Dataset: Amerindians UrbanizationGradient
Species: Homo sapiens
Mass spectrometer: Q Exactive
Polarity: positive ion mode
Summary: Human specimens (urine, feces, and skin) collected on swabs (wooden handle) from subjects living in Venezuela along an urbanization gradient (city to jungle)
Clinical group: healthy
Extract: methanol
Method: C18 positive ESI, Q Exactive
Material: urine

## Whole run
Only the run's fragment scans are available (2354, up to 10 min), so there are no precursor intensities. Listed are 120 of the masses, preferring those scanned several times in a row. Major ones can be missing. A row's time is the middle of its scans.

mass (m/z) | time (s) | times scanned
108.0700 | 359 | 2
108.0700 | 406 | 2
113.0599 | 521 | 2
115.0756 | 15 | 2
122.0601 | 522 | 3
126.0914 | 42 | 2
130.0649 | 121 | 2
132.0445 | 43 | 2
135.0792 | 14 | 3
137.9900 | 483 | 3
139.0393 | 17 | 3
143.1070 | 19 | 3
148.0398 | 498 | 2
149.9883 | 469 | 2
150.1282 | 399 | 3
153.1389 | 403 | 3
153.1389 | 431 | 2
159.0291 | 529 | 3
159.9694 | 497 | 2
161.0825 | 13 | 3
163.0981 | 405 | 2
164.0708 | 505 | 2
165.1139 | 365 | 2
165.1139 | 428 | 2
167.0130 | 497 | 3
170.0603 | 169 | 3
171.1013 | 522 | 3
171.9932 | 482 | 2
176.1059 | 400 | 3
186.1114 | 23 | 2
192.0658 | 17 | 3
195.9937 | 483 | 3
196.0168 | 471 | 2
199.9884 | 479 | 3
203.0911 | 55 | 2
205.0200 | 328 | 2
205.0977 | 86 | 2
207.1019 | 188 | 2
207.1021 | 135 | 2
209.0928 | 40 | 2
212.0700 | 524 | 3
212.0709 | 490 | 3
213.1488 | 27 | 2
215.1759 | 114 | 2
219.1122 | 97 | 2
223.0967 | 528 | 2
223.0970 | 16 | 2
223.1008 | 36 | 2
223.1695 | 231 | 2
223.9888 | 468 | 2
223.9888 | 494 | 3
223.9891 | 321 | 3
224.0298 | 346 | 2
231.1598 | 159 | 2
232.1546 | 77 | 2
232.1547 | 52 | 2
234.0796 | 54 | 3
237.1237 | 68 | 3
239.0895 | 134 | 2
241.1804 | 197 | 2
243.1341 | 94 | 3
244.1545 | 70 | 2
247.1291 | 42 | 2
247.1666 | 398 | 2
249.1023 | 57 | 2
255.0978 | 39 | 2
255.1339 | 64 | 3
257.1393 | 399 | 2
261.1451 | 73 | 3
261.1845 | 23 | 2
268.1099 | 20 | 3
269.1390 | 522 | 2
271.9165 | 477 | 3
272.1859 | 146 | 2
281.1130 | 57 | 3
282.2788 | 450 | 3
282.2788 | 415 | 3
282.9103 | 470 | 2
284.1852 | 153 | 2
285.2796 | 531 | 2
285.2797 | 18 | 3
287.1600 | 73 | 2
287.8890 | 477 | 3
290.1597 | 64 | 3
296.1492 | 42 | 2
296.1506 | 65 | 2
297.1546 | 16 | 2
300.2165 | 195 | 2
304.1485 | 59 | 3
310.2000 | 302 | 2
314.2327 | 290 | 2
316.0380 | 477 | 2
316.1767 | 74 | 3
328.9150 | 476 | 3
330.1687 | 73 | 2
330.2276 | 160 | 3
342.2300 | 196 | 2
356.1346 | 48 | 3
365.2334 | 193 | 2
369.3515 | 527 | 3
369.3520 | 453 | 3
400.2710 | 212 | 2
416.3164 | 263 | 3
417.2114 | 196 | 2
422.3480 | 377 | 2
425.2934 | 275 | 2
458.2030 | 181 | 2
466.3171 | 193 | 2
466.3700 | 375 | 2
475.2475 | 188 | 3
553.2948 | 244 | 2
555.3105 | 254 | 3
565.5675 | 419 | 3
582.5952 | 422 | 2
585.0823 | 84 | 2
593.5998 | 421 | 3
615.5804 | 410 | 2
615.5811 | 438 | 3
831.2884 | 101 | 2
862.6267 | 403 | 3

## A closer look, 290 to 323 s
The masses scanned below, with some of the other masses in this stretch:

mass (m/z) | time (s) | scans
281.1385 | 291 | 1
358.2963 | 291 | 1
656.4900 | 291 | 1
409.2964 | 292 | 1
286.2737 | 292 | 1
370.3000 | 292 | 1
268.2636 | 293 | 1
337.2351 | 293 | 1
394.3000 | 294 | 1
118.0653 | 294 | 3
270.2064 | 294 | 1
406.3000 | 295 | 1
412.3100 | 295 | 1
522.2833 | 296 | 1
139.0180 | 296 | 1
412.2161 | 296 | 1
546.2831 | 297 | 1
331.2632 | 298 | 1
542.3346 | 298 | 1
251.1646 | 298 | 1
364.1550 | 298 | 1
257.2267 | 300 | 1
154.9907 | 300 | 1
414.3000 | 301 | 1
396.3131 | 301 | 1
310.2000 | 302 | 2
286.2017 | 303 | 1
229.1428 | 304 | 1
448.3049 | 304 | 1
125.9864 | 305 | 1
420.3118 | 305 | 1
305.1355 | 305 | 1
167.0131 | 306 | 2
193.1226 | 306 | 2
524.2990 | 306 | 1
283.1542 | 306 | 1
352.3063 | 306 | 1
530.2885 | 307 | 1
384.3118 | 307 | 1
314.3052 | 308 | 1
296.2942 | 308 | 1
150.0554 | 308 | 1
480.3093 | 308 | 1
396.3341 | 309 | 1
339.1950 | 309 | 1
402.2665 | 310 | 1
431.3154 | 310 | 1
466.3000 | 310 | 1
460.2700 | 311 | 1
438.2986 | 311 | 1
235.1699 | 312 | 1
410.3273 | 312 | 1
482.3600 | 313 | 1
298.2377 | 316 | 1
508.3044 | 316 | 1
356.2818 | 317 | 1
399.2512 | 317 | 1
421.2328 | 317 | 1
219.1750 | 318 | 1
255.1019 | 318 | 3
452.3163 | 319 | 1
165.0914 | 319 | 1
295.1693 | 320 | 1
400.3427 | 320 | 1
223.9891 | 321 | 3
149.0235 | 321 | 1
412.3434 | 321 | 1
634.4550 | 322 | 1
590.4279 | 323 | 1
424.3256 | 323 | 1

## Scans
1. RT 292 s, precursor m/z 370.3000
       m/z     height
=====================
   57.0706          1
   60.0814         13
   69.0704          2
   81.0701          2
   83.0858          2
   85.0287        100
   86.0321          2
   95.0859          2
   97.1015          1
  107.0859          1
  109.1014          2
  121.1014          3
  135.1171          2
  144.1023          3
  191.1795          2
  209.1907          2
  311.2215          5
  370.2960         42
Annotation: Small ions: 85.0287 C4H5O2+, 60.0814 C3H10N+.

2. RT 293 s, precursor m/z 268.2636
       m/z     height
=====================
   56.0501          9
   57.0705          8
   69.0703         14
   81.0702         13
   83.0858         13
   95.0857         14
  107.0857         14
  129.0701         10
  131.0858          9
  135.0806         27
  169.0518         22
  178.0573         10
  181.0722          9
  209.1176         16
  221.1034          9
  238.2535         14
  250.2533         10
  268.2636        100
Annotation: Ion formula C17H34NO+; adduct and structure open.
Annotated peaks:
m/z 268.2636 precursor
m/z 250.2533 C17H32N+
m/z 238.2535 C16H32N+
m/z 107.0857 C8H11+
m/z 95.0857 C7H11+
m/z 83.0858 C6H11+
m/z 81.0702 C6H9+
m/z 69.0703 C5H9+
m/z 57.0705 C4H9+
m/z 56.0501 C3H6N+

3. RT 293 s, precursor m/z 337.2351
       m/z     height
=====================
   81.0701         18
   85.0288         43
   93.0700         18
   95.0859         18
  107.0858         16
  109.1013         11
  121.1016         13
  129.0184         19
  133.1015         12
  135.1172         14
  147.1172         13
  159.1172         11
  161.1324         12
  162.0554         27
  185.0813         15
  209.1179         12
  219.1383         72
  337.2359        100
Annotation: Ion C18H34NaO4+, likely [M+Na]+ of C18H34O4; structure open. This scan alone may not settle the call.
Annotated peaks:
m/z 337.2359 precursor
m/z 161.1324 C12H17+
m/z 159.1172 C12H15+
m/z 147.1172 C11H15+
m/z 135.1172 C10H15+
m/z 133.1015 C10H13+
m/z 121.1016 C9H13+
m/z 109.1013 C8H13+
m/z 107.0858 C8H11+
m/z 95.0859 C7H11+
m/z 93.0700 C7H9+
m/z 85.0288 C4H5O2+
m/z 81.0701 C6H9+

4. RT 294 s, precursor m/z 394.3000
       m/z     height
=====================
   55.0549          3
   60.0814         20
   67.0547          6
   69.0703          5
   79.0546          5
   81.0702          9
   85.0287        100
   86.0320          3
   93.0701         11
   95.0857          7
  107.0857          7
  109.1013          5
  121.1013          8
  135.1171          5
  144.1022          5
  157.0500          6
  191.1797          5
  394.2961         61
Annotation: Small ions: 121.1013 C9H13+, 107.0857 C8H11+, 95.0857 C7H11+, 93.0701 C7H9+, 85.0287 C4H5O2+, 81.0702 C6H9+, 69.0703 C5H9+, 67.0547 C5H7+, 60.0814 C3H10N+.

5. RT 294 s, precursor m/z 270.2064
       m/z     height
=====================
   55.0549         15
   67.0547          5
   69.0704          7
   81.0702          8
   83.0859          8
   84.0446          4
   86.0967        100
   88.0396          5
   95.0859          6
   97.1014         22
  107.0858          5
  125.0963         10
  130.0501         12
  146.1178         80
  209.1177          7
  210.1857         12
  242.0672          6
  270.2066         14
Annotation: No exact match. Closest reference: FA 8:1 amide of leucine ([M+H]+ 256.1907), shifted by +14.0157 (+CH2). Likely C15H27NO3, observed as [M+H]+. The scaffold is a hypothesis.
Annotated peaks:
m/z 270.2066 precursor
m/z 210.1857 C13H24NO+
m/z 146.1178 C7H16NO2+
m/z 125.0963 C8H13O+
m/z 107.0858 C8H11+
m/z 97.1014 C7H13+
m/z 95.0859 C7H11+
m/z 86.0967 C5H12N+
m/z 83.0859 C6H11+
m/z 81.0702 C6H9+
m/z 69.0704 C5H9+
m/z 67.0547 C5H7+
m/z 55.0549 C4H7+

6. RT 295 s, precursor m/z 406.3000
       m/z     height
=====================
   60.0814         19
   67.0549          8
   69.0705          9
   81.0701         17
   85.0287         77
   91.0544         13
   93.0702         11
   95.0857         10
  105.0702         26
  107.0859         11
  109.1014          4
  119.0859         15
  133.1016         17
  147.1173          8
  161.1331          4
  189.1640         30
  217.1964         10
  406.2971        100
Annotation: Small ions: 161.1331 C12H17+, 147.1173 C11H15+, 133.1016 C10H13+, 119.0859 C9H11+, 109.1014 C8H13+, 107.0859 C8H11+, 105.0702 C8H9+, 95.0857 C7H11+, 93.0702 C7H9+, 91.0544 C7H7+, 85.0287 C4H5O2+, 81.0701 C6H9+, 69.0705 C5H9+, 67.0549 C5H7+, 60.0814 C3H10N+. Candidate ion formulas, none certain: C21H44NO4S+, score 0.25.

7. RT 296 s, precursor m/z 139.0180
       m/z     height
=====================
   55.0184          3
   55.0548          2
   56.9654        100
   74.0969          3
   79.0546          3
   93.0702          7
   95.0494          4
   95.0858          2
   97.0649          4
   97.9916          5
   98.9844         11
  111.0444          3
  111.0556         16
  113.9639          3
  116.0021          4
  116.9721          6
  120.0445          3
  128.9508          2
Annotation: Likely calcium adduct ion: CaC4H7N2O+.

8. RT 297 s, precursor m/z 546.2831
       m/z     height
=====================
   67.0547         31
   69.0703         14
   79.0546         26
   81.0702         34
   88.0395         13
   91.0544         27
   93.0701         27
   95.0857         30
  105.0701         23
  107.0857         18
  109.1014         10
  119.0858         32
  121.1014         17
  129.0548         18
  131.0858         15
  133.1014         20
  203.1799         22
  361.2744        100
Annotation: Tentatively the lipid LPS 20:4 (C26H44NO9P, [M+H]+).
Annotated peaks:
m/z 361.2744 C23H37O3+
m/z 203.1799 C15H23+
m/z 133.1014 C10H13+
m/z 131.0858 C10H11+
m/z 129.0548 C6H9O3+
m/z 121.1014 C9H13+
m/z 119.0858 C9H11+
m/z 109.1014 C8H13+
m/z 107.0857 C8H11+
m/z 105.0701 C8H9+
m/z 95.0857 C7H11+
m/z 93.0701 C7H9+
m/z 91.0544 C7H7+
m/z 88.0395 C3H6NO2+
m/z 81.0702 C6H9+
m/z 79.0546 C6H7+
m/z 69.0703 C5H9+
m/z 67.0547 C5H7+

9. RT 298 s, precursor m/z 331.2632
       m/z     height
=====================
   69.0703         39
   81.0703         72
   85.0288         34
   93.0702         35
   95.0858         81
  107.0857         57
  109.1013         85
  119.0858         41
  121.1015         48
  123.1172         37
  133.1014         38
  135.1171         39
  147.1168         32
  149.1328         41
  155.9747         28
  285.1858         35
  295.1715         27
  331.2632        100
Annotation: Ion C22H35O2+, likely [M+H]+ of C22H34O2; structure open.
Annotated peaks:
m/z 331.2632 precursor
m/z 149.1328 C11H17+
m/z 147.1168 C11H15+
m/z 135.1171 C10H15+
m/z 133.1014 C10H13+
m/z 123.1172 C9H15+
m/z 121.1015 C9H13+
m/z 119.0858 C9H11+
m/z 109.1013 C8H13+
m/z 107.0857 C8H11+
m/z 95.0858 C7H11+
m/z 93.0702 C7H9+
m/z 85.0288 C4H5O2+
m/z 81.0703 C6H9+
m/z 69.0703 C5H9+
Chance of each structure for C22H34O2 [M+H]+:
C=CC1(C)CCC=C2C1CCC1C(C)(CCC(=O)O)CCCC21C: 0.06
C=CC1(C)CC=C2C(CCC3C(C)(CCC(=O)O)CCCC23C)C1: 0.05
none of these: 0.89

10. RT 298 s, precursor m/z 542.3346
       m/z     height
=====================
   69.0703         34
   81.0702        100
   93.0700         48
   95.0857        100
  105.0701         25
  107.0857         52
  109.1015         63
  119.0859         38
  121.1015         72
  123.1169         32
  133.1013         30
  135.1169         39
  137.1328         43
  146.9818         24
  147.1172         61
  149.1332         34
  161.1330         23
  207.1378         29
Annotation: Small ions: 161.1330 C12H17+, 149.1332 C11H17+, 147.1172 C11H15+, 137.1328 C10H17+, 135.1169 C10H15+, 133.1013 C10H13+, 123.1169 C9H15+, 121.1015 C9H13+, 119.0859 C9H11+, 109.1015 C8H13+, 107.0857 C8H11+, 105.0701 C8H9+, 95.0857 C7H11+, 93.0700 C7H9+, 81.0702 C6H9+, 69.0703 C5H9+. Candidate ion formulas, none certain: C28H48NO9+, score 0.38.

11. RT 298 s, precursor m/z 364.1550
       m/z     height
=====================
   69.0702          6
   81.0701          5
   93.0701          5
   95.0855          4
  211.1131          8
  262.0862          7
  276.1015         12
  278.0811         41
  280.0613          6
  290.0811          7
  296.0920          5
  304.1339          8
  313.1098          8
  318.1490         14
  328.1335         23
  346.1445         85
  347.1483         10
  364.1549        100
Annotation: Ion formula C22H22NO4+; adduct and structure open.
Annotated peaks:
m/z 364.1549 precursor
m/z 346.1445 C22H20NO3+
m/z 328.1335 C22H18NO2+
m/z 318.1490 C21H20NO2+
m/z 304.1339 C20H18NO2+
m/z 296.0920 C17H14NO4+
m/z 290.0811 C18H12NO3+
m/z 280.0613 C16H10NO4+
m/z 278.0811 C17H12NO3+
m/z 276.1015 C18H14NO2+
m/z 262.0862 C17H12NO2+
m/z 211.1131 C15H15O+
m/z 95.0855 C7H11+
m/z 93.0701 C7H9+
m/z 81.0701 C6H9+
m/z 69.0702 C5H9+

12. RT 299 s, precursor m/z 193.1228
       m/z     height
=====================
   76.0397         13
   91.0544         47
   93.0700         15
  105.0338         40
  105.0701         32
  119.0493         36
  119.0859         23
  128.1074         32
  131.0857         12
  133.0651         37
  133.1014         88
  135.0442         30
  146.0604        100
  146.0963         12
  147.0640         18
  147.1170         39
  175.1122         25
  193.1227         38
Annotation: Ion formula C12H17O2+; adduct and structure open.
Annotated peaks:
m/z 193.1227 precursor
m/z 175.1122 C12H15O+
m/z 147.1170 C11H15+
m/z 135.0442 C8H7O2+
m/z 133.1014 C10H13+
m/z 133.0651 C9H9O+
m/z 131.0857 C10H11+
m/z 119.0859 C9H11+
m/z 119.0493 C8H7O+
m/z 105.0701 C8H9+
m/z 105.0338 C7H5O+
m/z 93.0700 C7H9+
m/z 91.0544 C7H7+

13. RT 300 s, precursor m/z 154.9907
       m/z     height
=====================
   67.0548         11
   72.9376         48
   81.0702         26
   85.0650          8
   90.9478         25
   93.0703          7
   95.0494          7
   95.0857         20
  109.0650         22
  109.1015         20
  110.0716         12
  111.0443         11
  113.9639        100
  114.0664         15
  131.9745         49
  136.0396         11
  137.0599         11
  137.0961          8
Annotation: Likely iron adduct ion: FeC4H7N2O+.

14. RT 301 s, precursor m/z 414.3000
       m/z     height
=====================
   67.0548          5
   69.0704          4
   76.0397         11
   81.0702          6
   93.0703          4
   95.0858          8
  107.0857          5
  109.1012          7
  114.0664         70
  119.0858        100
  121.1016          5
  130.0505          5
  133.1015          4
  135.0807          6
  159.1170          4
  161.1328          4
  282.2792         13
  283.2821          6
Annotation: Ion C26H40NO3+, likely [M+H-2H2O]+ of C26H43NO5; structure open.
Annotated peaks:
m/z 282.2792 C18H36NO+
m/z 161.1328 C12H17+
m/z 135.0807 C9H11O+
m/z 133.1015 C10H13+
m/z 130.0505 C5H8NO3+
m/z 121.1016 C9H13+
m/z 119.0858 C9H11+
m/z 109.1012 C8H13+
m/z 107.0857 C8H11+
m/z 95.0858 C7H11+
m/z 81.0702 C6H9+
m/z 76.0397 C2H6NO2+
m/z 69.0704 C5H9+
m/z 67.0548 C5H7+
Chance of each structure:
CC(CCC(=O)NCC(=O)O)C1CCC2C3CC=C4CC(O)CCC4(C)C3CCC12C as [M+H-H2O]+: 0.09
Glycoursodeoxycholic acid, CC(CCC(=O)NCC(=O)O)C1CCC2C3C(O)CC4CC(O)CCC4(C)C3CCC12C as [M+H-2H2O]+: 0.07
Glycohyodeoxycholic acid, CC(CCC(=O)NCC(=O)O)C1CCC2C3CC(O)C4CC(O)CCC4(C)C3CCC12C as [M+H-2H2O]+: 0.04
none of these: 0.80

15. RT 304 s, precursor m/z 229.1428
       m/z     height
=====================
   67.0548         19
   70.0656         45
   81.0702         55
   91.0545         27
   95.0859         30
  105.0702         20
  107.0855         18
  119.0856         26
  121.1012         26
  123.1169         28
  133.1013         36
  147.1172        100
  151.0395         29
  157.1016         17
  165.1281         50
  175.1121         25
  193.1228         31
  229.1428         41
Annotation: Neutral losses: 2 H2O to 193.1228, 3 H2O to 175.1121. Small ions: 165.1281 C11H17O+, 123.1169 C9H15+, 121.1012 C9H13+, 107.0855 C8H11+, 95.0859 C7H11+, 81.0702 C6H9+, 70.0656 C4H8N+, 67.0548 C5H7+.

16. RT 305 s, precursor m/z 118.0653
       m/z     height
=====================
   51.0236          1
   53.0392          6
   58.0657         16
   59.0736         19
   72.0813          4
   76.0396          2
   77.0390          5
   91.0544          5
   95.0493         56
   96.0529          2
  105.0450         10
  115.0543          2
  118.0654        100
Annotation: Ion formula C8H8N+; adduct and structure open.

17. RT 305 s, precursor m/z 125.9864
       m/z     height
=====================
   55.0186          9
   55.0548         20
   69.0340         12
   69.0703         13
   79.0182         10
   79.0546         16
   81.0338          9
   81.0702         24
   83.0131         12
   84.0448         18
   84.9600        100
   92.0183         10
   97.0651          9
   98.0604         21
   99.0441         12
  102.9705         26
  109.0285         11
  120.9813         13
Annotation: Small ions: 79.0182 C5H3O+.

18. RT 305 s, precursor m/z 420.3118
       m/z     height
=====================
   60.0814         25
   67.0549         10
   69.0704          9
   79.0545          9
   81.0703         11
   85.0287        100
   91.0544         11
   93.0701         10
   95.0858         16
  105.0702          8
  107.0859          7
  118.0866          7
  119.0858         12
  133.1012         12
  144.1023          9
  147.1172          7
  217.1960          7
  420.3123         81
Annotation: Tentatively the lipid CAR 18:4 (C25H41NO4, [M+H]+).
Annotated peaks:
m/z 420.3123 precursor
m/z 217.1960 C16H25+
m/z 147.1172 C11H15+
m/z 144.1023 C7H14NO2+
m/z 133.1012 C10H13+
m/z 119.0858 C9H11+
m/z 118.0866 C5H12NO2+
m/z 107.0859 C8H11+
m/z 105.0702 C8H9+
m/z 95.0858 C7H11+
m/z 93.0701 C7H9+
m/z 91.0544 C7H7+
m/z 85.0287 C4H5O2+
m/z 81.0703 C6H9+
m/z 79.0545 C6H7+
m/z 69.0704 C5H9+
m/z 67.0549 C5H7+
m/z 60.0814 C3H10N+

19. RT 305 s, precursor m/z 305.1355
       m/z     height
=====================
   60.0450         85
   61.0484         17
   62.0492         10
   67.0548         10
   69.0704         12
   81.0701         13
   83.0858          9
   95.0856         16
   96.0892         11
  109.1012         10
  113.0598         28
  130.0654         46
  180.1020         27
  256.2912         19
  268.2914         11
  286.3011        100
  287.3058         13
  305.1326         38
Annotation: Best ion formula, uncertain: C15H22NaO5+. Another ion of the same compound would help confirm this. Some main peaks are unassigned, so the spectrum may be mixed.

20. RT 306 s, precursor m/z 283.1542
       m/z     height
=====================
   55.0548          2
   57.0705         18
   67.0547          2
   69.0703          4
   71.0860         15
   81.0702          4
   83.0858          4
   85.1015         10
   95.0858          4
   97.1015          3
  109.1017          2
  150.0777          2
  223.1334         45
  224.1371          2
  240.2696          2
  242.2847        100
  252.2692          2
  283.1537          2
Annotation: Best ion formula, uncertain: C15H23O5+. The call may need more than this one scan.

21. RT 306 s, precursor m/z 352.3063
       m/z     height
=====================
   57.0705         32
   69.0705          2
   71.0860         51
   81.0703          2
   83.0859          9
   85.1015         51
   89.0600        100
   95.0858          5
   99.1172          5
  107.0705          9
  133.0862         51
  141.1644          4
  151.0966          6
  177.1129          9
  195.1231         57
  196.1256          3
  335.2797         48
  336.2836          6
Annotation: [M+NH4]+ of C18H38O5; a weak lead is 2-[2-[2-(2-decoxyethoxy)ethoxy]ethoxy]ethanol, CCCCCCCCCCOCCOCCOCCOCCO or something close to it.
Annotated peaks:
m/z 335.2797 C18H39O5+
m/z 195.1231 C8H19O5+
m/z 151.0966 C6H15O4+
m/z 107.0705 C4H11O3+
m/z 99.1172 C7H15+
m/z 95.0858 C7H11+
m/z 85.1015 C6H13+
m/z 83.0859 C6H11+
m/z 71.0860 C5H11+
m/z 57.0705 C4H9+

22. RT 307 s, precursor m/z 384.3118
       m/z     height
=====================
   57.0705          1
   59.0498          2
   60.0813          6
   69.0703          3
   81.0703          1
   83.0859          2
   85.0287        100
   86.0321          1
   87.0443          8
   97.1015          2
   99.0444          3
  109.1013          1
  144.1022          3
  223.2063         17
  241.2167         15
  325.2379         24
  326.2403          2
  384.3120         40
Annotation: Fragments are those of a acylcarnitine. Mass fits CAR 15:1, C22H41NO4, as [M+H]+.
Annotated peaks:
m/z 384.3120 precursor
m/z 325.2379 C19H33O4+
m/z 241.2167 C15H29O2+
m/z 223.2063 C15H27O+
m/z 87.0443 C4H7O2+
m/z 85.0287 C4H5O2+
m/z 60.0813 C3H10N+

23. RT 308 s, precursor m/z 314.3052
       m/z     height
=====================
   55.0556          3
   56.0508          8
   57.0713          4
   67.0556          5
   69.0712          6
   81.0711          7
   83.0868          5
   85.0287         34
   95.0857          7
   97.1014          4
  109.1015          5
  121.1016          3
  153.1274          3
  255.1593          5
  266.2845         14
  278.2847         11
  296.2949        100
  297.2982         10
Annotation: Ion C19H40NO2+, likely [M+H]+ of C19H39NO2; structure open.
Annotated peaks:
m/z 296.2949 C19H38NO+
m/z 278.2847 C19H36N+
m/z 266.2845 C18H36N+
m/z 109.1015 C8H13+
m/z 97.1014 C7H13+
m/z 95.0857 C7H11+
m/z 85.0287 C4H5O2+

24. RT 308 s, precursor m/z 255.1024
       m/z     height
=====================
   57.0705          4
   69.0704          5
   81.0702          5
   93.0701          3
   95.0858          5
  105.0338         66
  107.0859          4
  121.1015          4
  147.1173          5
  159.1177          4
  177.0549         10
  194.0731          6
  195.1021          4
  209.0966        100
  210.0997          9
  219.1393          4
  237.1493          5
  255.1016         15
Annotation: [M+H]+ of C16H14O3, probably Ketoprofen, CC(C(=O)O)c1cccc(C(=O)c2ccccc2)c1. Likely class: Benzene and substituted derivatives.
Annotated peaks:
m/z 255.1016 precursor
m/z 209.0966 C15H13O+
m/z 177.0549 C10H9O3+ (*C(=O)c1cccc(C(C)C(=O)O)c1)
m/z 105.0338 C7H5O+ benzoyl
m/z 81.0702 C6H9+
m/z 69.0704 C5H9+
Chance of each structure for C16H14O3 [M+H]+:
Ketoprofen, CC(C(=O)O)c1cccc(C(=O)c2ccccc2)c1: 0.72
none of these: 0.28

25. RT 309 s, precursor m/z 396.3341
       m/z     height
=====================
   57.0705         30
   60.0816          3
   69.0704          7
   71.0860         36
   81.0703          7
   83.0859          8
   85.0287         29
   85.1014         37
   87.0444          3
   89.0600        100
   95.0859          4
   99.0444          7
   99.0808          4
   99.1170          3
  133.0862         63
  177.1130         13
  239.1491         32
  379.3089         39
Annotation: [M+NH4]+ of C20H42O6; a weak lead is 2-[2-[2-[2-(2-decoxyethoxy)ethoxy]ethoxy]ethoxy]ethanol, CCCCCCCCCCOCCOCCOCCOCCOCCO or something close to it.
Annotated peaks:
m/z 239.1491 C10H23O6+
m/z 177.1130 C8H17O4+
m/z 133.0862 C6H13O3+
m/z 99.0444 C5H7O2+
m/z 89.0600 C4H9O2+
m/z 85.1014 C6H13+
m/z 85.0287 C4H5O2+
m/z 83.0859 C6H11+
m/z 81.0703 C6H9+
m/z 71.0860 C5H11+
m/z 69.0704 C5H9+
m/z 57.0705 C4H9+

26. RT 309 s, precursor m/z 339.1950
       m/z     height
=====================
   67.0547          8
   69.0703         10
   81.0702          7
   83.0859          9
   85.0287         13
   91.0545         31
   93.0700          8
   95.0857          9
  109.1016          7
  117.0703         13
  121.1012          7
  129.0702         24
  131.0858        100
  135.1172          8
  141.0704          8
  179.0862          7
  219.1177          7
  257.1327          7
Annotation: Ion C22H27O3+, likely [M+H]+ of C22H26O3; structure open.
Annotated peaks:
m/z 257.1327 C20H17+
m/z 219.1177 C17H15+
m/z 179.0862 C14H11+
m/z 141.0704 C11H9+
m/z 135.1172 C10H15+
m/z 131.0858 C10H11+
m/z 129.0702 C10H9+
m/z 121.1012 C9H13+
m/z 117.0703 C9H9+
m/z 109.1016 C8H13+
m/z 95.0857 C7H11+
m/z 93.0700 C7H9+
m/z 91.0545 C7H7+
m/z 85.0287 C4H5O2+
m/z 83.0859 C6H11+
m/z 81.0702 C6H9+
m/z 69.0703 C5H9+
m/z 67.0547 C5H7+

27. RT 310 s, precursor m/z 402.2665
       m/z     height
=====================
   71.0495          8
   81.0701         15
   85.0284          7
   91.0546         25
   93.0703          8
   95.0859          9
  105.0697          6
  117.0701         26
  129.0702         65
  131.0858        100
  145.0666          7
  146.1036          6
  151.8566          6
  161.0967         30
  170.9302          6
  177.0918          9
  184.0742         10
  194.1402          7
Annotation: Small ions: 131.0858 C10H11+, 129.0702 C10H9+, 117.0701 C9H9+, 105.0697 C8H9+, 95.0859 C7H11+, 93.0703 C7H9+, 91.0546 C7H7+, 85.0284 C4H5O2+, 81.0701 C6H9+, 71.0495 C4H7O+. Candidate ion formulas, none certain: C24H36NO4+, score 0.15.

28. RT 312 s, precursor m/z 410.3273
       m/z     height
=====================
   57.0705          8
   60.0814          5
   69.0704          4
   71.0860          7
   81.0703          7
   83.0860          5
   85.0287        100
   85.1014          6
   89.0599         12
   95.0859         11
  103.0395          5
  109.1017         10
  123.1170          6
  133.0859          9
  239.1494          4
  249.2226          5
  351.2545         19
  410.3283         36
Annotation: acylcarnitine; CAR 17:2; C24H43NO4; [M+H]+.
Annotated peaks:
m/z 410.3283 precursor
m/z 351.2545 C21H35O4+
m/z 249.2226 C17H29O+
m/z 123.1170 C9H15+
m/z 109.1017 C8H13+
m/z 103.0395 C4H7O3+
m/z 95.0859 C7H11+
m/z 85.1014 C6H13+
m/z 85.0287 C4H5O2+
m/z 83.0860 C6H11+
m/z 81.0703 C6H9+
m/z 71.0860 C5H11+
m/z 69.0704 C5H9+
m/z 60.0814 C3H10N+
m/z 57.0705 C4H9+

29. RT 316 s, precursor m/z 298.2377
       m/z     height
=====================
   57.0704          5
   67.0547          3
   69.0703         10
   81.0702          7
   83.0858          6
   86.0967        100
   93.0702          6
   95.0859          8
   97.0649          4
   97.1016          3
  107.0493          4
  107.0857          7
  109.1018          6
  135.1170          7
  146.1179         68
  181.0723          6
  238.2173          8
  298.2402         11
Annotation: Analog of FA 10:1 amide of leucine; mass difference +14.0157, +CH2. So [M+H]+ of C17H31NO3. Reads as one more CH2 (methylated form or homolog). The link is tentative.
Annotated peaks:
m/z 298.2402 precursor
m/z 238.2173 C15H28NO+
m/z 146.1179 C7H16NO2+
m/z 135.1170 C10H15+
m/z 109.1018 C8H13+
m/z 107.0857 C8H11+
m/z 97.1016 C7H13+
m/z 97.0649 C6H9O+
m/z 95.0859 C7H11+
m/z 93.0702 C7H9+
m/z 86.0967 C5H12N+
m/z 83.0858 C6H11+
m/z 81.0702 C6H9+
m/z 69.0703 C5H9+
m/z 67.0547 C5H7+

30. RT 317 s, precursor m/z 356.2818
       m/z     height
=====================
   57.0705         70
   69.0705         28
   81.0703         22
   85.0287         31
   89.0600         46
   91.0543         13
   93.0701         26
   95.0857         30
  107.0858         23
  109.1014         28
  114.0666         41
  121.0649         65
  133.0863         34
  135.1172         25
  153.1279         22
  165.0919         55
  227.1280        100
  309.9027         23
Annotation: Ion C20H38NO4+, likely [M+NH4]+ of C20H34O4; structure open.
Annotated peaks:
m/z 227.1280 C12H19O4+
m/z 165.0919 C10H13O2+
m/z 153.1279 C10H17O+
m/z 135.1172 C10H15+
m/z 121.0649 C8H9O+
m/z 109.1014 C8H13+
m/z 107.0858 C8H11+
m/z 95.0857 C7H11+
m/z 93.0701 C7H9+
m/z 91.0543 C7H7+
m/z 85.0287 C4H5O2+
m/z 81.0703 C6H9+
m/z 69.0705 C5H9+
m/z 57.0705 C4H9+
Chance of each structure for C20H34O4 [M+NH4]+:
CC(C)(C)CC(C)(C)c1ccc(OCCOCCOCCO)cc1: 0.44
2-[2-[2-(2,6-ditert-butylphenoxy)ethoxy]ethoxy]ethanol, CC(C)(C)c1cccc(C(C)(C)C)c1OCCOCCOCCO: 0.06
none of these: 0.50

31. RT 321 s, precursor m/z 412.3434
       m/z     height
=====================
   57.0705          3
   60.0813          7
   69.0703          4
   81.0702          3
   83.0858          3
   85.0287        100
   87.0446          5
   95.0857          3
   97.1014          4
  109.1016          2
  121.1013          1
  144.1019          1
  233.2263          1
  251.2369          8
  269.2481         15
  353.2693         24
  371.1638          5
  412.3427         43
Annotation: acylcarnitine; CAR 17:1; C24H45NO4; [M+H]+.
Annotated peaks:
m/z 412.3427 precursor
m/z 353.2693 C21H37O4+
m/z 269.2481 C17H33O2+
m/z 251.2369 C17H31O+
m/z 97.1014 C7H13+
m/z 87.0446 C4H7O2+
m/z 85.0287 C4H5O2+
m/z 60.0813 C3H10N+

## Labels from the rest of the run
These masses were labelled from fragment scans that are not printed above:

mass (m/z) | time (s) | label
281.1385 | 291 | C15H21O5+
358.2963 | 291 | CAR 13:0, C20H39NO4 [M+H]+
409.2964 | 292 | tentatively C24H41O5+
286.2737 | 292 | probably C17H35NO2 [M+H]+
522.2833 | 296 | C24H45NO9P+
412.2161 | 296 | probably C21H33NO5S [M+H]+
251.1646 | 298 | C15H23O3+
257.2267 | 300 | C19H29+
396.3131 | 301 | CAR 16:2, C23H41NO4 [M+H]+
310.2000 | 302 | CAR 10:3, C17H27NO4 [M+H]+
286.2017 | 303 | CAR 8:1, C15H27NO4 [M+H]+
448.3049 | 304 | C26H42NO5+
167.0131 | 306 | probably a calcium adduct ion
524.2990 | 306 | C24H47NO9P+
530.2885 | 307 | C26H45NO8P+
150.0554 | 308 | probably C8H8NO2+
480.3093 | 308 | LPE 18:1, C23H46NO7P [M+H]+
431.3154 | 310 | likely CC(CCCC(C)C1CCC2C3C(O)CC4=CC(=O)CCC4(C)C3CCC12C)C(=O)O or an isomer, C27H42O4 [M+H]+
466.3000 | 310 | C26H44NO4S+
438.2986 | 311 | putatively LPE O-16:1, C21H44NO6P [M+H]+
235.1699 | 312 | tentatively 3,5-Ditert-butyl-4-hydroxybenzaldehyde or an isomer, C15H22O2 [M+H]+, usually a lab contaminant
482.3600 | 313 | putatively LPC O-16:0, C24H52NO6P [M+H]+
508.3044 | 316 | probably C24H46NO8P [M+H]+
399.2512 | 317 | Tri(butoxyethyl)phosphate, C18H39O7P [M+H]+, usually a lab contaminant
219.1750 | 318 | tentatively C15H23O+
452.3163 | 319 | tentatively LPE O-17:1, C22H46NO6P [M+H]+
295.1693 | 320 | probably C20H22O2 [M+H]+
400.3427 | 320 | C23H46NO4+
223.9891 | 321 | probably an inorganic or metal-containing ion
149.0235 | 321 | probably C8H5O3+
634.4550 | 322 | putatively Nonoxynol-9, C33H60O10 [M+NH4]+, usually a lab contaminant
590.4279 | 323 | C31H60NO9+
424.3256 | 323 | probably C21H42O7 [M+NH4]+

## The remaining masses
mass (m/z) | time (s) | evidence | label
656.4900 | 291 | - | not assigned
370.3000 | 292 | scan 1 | not assigned
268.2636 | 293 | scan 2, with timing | probably [M+H-H2O]+ of the molecule that gives 286.2737 (C17H35NO2)
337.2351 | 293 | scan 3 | probably C18H34O4 [M+Na]+
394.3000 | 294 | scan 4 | not assigned
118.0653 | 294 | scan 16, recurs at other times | probably C8H8N+ (perhaps background, or a peak's tail)
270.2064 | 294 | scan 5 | probably C15H27NO3 [M+H]+
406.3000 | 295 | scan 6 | not assigned
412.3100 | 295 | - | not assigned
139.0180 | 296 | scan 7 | probably a calcium adduct ion
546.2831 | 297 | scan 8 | tentatively LPS 20:4, C26H44NO9P [M+H]+
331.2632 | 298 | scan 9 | probably C22H34O2 [M+H]+
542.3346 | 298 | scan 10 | not assigned
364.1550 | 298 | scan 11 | C22H22NO4+
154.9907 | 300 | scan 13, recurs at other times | probably an iron adduct ion (perhaps background, or a peak's tail)
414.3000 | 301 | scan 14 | probably C26H43NO5 [M+H-2H2O]+
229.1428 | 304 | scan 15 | not assigned
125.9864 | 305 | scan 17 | not assigned
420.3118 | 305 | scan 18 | tentatively CAR 18:4, C25H41NO4 [M+H]+
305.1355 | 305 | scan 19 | tentatively C15H22NaO5+ (the spectrum may be mixed)
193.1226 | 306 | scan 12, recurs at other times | C12H17O2+ (perhaps background, or a peak's tail)
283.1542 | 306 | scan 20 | tentatively C15H23O5+
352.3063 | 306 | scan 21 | tentatively 2-[2-[2-(2-decoxyethoxy)ethoxy]ethoxy]ethanol or an isomer, C18H38O5 [M+NH4]+, usually a lab contaminant
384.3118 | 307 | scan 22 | CAR 15:1, C22H41NO4 [M+H]+
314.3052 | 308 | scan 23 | probably C19H39NO2 [M+H]+
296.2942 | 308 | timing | probably [M+H-H2O]+ of the molecule that gives 314.3052 (C19H39NO2)
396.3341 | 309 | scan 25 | tentatively 2-[2-[2-[2-(2-decoxyethoxy)ethoxy]ethoxy]ethoxy]ethanol or an isomer, C20H42O6 [M+NH4]+, usually a lab contaminant
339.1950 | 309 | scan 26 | probably C22H26O3 [M+H]+
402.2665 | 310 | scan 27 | not assigned
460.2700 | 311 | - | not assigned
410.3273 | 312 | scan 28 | CAR 17:2, C24H43NO4 [M+H]+
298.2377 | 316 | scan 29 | probably C17H31NO3 [M+H]+
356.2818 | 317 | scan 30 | probably C20H34O4 [M+NH4]+
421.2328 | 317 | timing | probably [M+Na]+ of the molecule that gives 399.2512 (Tri(butoxyethyl)phosphate), usually a lab contaminant
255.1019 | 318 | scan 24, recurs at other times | likely Ketoprofen, C16H14O3 [M+H]+ (perhaps background, or a peak's tail)
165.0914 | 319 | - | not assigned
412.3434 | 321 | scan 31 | CAR 17:1, C24H45NO4 [M+H]+

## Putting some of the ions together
- At 292 s, 2 masses probably come from one molecule, C17H35NO2: 286.2737 [M+H]+ and 268.2636 [M+H-H2O]+.
- At 308 s, 2 masses probably come from one molecule, C19H39NO2: 314.3052 [M+H]+ and 296.2942 [M+H-H2O]+.
- At 317 s, 2 masses probably come from one molecule, Tri(butoxyethyl)phosphate (C18H39O7P), usually a lab contaminant: 399.2512 [M+H]+ and 421.2328 [M+Na]+.